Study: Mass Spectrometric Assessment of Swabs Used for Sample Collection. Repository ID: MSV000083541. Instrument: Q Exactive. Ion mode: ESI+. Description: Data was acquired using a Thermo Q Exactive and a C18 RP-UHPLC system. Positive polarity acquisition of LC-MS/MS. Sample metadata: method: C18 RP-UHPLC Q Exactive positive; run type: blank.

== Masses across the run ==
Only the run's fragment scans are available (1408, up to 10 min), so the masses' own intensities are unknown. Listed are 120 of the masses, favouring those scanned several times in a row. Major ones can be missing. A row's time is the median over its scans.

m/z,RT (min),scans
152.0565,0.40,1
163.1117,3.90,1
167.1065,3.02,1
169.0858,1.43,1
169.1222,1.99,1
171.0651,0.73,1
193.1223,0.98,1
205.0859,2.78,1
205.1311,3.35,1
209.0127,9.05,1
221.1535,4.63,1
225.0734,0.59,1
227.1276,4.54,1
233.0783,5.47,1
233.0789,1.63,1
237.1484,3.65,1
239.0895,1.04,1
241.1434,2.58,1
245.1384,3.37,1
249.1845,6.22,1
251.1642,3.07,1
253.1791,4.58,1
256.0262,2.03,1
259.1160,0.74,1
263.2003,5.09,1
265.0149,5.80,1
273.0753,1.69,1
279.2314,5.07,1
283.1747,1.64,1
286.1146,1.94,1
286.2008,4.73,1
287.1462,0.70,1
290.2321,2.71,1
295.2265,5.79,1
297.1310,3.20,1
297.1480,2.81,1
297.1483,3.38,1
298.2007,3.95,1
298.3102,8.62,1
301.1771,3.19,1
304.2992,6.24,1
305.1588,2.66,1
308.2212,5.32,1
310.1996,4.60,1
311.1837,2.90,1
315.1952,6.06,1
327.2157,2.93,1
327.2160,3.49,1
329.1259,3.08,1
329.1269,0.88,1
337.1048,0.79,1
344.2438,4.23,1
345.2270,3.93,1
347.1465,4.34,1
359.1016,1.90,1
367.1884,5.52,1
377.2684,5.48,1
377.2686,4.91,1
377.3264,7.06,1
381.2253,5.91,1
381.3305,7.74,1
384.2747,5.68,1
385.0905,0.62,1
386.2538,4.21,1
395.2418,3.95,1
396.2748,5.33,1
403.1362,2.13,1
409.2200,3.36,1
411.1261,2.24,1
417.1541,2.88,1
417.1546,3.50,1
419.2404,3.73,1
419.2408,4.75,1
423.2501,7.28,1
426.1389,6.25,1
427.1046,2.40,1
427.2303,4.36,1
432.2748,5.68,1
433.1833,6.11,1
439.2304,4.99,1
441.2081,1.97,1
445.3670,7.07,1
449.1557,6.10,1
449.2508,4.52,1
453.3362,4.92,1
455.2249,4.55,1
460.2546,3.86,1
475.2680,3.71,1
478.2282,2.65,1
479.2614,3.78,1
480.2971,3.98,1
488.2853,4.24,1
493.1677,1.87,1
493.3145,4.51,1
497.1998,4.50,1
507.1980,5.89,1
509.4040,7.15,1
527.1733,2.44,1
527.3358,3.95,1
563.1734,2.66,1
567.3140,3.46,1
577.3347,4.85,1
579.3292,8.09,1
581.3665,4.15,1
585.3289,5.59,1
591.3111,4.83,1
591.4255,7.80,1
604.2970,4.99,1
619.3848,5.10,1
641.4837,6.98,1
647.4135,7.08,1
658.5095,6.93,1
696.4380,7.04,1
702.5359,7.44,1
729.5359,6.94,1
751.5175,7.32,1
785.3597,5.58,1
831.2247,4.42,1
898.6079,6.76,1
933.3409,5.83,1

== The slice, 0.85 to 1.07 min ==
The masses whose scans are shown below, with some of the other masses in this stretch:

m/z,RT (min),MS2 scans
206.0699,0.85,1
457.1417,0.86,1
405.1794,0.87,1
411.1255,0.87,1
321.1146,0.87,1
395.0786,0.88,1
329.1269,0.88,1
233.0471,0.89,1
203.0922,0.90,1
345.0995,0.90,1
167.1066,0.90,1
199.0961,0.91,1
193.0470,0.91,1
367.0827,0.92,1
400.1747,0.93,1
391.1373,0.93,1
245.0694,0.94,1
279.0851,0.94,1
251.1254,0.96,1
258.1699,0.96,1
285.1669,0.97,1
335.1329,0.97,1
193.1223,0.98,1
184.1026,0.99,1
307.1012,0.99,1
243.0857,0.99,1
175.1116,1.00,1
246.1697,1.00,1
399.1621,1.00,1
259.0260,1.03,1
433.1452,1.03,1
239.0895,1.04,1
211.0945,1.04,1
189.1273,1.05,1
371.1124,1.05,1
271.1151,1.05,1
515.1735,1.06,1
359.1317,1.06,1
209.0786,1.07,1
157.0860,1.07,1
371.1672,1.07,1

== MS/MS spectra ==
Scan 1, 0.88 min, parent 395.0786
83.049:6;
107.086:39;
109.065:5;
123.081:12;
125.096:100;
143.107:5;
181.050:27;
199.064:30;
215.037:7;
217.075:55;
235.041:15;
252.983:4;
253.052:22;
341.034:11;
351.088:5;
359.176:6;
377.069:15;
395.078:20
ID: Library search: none. Candidate ion formulas, none certain: C21H16ClN2O4+, score 0.10. Precursor loses H2O to 377.069. Small ions: 107.086 C8H11+, 83.049 C5H7O+.

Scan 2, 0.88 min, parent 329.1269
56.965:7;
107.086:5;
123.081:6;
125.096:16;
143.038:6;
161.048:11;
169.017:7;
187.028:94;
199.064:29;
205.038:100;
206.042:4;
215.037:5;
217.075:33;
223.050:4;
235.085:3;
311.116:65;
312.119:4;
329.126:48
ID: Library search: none. No confident formula. Precursor loses H2O to 311.116. Small ions: 107.086 C8H11+.

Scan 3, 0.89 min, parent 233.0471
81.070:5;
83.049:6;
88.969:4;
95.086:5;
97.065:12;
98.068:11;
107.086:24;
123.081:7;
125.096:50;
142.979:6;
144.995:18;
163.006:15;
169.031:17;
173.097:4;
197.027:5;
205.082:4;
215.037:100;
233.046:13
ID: Likely iron adduct ion: FeC8H17O4+.

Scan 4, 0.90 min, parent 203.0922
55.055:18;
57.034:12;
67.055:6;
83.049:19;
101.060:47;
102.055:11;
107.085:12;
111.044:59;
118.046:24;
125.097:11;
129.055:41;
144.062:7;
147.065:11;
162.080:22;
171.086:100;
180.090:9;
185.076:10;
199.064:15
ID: Ion formula probably C9H15O5+. This scan alone may not settle the call.
Candidates for C9H16O6 [M+H-H2O]+, with the chance of each: 6-(2,3-dihydroxypropoxy)-6-oxohexanoic acid, O=C(O)CCCCC(=O)OCC(O)CO: 8% | O=C(O)CCCCC(=O)OCCC(O)O (in silico): 3% | something else: 89%

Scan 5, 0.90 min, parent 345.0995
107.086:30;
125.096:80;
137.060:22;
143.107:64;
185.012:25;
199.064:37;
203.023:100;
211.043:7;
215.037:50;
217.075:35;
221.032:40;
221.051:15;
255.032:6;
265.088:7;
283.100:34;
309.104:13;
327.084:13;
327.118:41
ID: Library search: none. No confident formula. Small ions: 143.107 C8H15O2+, 137.060 C8H9O2+, 107.086 C8H11+.

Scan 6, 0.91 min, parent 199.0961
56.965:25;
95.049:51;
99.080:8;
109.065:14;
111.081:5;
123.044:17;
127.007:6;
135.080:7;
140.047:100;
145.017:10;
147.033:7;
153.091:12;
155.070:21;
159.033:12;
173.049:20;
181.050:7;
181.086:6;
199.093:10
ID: Ion formula probably C10H15O4+. This scan alone may not settle the call.
Candidates for C10H14O4 [M+H]+, with the chance of each: 1-(2-methyl-5-oxooxolan-2-yl)pentane-1,4-dione, CC(=O)CCC(=O)C1(C)CCC(=O)O1: 22% | something else: 78%

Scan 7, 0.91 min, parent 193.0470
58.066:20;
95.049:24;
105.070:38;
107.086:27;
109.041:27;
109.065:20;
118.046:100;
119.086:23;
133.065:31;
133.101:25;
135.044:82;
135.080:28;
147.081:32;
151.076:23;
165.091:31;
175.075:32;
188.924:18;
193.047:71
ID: Ion formula probably C8H10NaO4+. Some main peaks are unassigned, so the spectrum may be mixed.

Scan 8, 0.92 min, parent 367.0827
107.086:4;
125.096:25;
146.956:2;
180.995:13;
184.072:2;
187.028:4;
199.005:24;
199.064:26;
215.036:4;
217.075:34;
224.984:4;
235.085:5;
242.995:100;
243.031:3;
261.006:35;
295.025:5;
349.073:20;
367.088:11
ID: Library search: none. No confident formula. Precursor loses H2O to 349.073.

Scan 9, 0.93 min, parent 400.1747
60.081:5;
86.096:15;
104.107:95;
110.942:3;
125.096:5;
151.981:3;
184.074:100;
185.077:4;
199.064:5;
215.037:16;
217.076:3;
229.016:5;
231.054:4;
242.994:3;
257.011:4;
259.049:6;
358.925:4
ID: Tentatively the lipid LPC 7:1;O2 (C15H30NO9P, [M+H]+).

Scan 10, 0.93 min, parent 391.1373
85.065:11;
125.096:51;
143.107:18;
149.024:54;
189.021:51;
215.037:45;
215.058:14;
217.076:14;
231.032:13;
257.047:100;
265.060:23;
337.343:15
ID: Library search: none. No confident formula. Small ions: 143.107 C8H15O2+, 85.065 C5H9O+.

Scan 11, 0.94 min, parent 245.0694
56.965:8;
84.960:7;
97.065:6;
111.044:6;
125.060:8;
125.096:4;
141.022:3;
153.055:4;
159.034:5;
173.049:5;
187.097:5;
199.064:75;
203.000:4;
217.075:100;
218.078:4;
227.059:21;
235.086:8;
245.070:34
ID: Likely metal adduct ion.

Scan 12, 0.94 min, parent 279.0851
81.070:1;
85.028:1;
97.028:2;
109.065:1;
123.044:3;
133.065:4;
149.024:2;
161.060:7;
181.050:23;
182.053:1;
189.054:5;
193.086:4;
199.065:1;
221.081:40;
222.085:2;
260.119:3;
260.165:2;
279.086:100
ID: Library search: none. Candidate ion formulas, none certain: C14H15O6+, score 0.40. Precursor loses C3H2O3 to 193.086. Small ions: 123.044 C7H7O2+.

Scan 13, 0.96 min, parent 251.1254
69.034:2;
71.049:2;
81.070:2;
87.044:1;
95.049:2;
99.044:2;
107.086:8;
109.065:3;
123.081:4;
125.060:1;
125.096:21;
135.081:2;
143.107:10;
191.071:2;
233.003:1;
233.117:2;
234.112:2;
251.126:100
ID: Ion formula probably C12H20NaO4+. Another ion of the same compound would help confirm this.

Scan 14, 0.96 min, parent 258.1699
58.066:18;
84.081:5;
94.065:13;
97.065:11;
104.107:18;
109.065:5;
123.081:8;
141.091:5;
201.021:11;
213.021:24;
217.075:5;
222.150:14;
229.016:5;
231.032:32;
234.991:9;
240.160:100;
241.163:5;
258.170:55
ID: Ion formula probably C13H24NO4+.

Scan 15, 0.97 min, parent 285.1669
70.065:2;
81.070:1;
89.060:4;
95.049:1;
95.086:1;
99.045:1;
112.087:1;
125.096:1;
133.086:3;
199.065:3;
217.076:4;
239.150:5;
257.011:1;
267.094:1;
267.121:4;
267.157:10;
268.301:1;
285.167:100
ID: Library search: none. No confident formula. Precursor loses H2O to 267.157. Small ions: 133.086 C6H13O3+, 95.086 C7H11+, 89.060 C4H9O2+, 81.070 C6H9+, 70.065 C4H8N+. Commonly read as 133.086 (polyethylene glycol unit), 89.060 (polyethylene glycol unit), 70.065 (proline immonium), though other structures fit.

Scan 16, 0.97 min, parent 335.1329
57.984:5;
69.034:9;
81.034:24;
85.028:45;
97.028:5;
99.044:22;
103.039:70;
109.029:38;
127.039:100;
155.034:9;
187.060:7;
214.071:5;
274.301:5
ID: Composition C14H23O9+; not identified further.

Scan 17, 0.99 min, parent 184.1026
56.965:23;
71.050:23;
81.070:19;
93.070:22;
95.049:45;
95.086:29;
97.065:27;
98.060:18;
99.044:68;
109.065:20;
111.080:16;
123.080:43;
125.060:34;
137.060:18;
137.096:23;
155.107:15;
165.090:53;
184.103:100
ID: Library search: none. No confident formula.

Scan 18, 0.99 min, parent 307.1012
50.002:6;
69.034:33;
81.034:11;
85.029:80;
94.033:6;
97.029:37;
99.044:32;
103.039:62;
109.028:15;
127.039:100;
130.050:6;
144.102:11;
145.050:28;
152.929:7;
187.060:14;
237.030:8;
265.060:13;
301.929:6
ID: Composition C12H19O9+; not identified further.

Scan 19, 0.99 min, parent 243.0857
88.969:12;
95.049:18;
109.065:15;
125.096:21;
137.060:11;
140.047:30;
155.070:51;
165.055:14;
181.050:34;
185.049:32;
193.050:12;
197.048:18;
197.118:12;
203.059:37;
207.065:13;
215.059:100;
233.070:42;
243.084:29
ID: Likely formula C11H14O6 ([M+H]+, ion C11H15O6+).

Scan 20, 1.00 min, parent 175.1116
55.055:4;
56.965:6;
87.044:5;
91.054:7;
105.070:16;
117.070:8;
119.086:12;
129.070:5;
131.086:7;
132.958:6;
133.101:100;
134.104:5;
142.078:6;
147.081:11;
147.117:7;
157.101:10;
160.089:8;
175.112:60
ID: Composition C12H15O+; not identified further.

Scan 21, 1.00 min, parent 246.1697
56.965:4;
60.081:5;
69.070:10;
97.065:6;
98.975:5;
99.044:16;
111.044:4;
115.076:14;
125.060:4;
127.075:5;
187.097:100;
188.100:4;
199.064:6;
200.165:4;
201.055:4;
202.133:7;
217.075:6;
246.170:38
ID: Likely formula C12H24NO4 ([M]+, ion C12H24NO4+).
Candidates for C12H24NO4 [M]+, with the chance of each: 2-(6-carboxyhexanoyloxy)ethyl-trimethylazanium, C[N+](C)(C)CCOC(=O)CCCCCC(=O)O (in silico): 12% | something else: 88%

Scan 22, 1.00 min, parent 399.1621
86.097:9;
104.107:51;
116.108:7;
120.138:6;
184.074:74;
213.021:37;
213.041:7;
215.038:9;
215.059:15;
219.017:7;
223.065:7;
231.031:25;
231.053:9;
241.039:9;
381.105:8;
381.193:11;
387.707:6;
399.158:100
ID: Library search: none. No confident formula. Small ions: 104.107 C5H14NO+, 86.097 C5H12N+. Commonly read as 104.107 (choline), though other structures fit.

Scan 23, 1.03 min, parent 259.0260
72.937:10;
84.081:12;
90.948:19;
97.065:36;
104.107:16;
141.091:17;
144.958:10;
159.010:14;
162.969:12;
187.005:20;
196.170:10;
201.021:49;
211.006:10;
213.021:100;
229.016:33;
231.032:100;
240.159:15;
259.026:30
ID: Likely iron adduct ion: FeC9H15O5+.

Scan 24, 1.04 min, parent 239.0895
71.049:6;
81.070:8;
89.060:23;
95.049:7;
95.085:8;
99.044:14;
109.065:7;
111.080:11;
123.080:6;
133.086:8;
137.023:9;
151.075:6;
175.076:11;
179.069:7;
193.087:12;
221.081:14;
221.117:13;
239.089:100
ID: Likely formula C10H16O5 ([M+Na]+, ion C10H16NaO5+). This scan alone may not settle the call.

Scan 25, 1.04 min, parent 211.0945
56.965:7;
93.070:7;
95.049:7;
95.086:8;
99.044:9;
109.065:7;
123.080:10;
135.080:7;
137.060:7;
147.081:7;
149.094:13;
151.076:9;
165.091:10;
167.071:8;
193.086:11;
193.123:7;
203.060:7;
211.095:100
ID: Ion formula probably C9H16NaO4+. The call may need more than this one scan.
Candidates for C9H16O4 [M+Na]+, with the chance of each: Azelaic acid, O=C(O)CCCCCCCC(=O)O: 19% | Eucommiol, OCCC1C(CO)=C(CO)CC1O: 3% | something else: 78%

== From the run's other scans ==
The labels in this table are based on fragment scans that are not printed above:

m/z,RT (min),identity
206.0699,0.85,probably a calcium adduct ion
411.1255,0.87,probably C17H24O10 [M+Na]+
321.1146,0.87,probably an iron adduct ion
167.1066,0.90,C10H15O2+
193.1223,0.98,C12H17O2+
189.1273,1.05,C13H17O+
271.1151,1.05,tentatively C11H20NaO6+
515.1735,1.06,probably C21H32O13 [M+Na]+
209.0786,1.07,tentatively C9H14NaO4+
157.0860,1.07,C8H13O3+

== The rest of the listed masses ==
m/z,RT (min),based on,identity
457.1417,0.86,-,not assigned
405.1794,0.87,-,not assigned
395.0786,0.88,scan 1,not assigned
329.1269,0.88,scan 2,not assigned
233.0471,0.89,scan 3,probably an iron adduct ion
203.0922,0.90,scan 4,tentatively C9H15O5+
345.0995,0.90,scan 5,not assigned
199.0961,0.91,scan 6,tentatively C10H15O4+
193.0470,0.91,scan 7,tentatively C8H10NaO4+ (the spectrum may be mixed)
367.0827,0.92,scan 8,not assigned
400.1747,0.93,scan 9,"tentatively LPC 7:1;O2, C15H30NO9P [M+H]+"
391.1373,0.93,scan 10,not assigned
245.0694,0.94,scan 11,probably a metal adduct ion
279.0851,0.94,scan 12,not assigned
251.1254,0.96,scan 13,tentatively C12H20NaO4+
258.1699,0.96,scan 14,tentatively C13H24NO4+
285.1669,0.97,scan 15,not assigned
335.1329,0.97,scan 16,C14H23O9+
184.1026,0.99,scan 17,not assigned
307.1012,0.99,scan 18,C12H19O9+
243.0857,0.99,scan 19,probably C11H14O6 [M+H]+
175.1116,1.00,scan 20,C12H15O+
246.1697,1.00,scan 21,probably C12H24NO4 [M]+
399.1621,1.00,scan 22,not assigned
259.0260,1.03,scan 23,probably an iron adduct ion
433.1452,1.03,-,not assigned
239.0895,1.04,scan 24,probably C10H16O5 [M+Na]+
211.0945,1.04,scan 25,tentatively C9H16NaO4+
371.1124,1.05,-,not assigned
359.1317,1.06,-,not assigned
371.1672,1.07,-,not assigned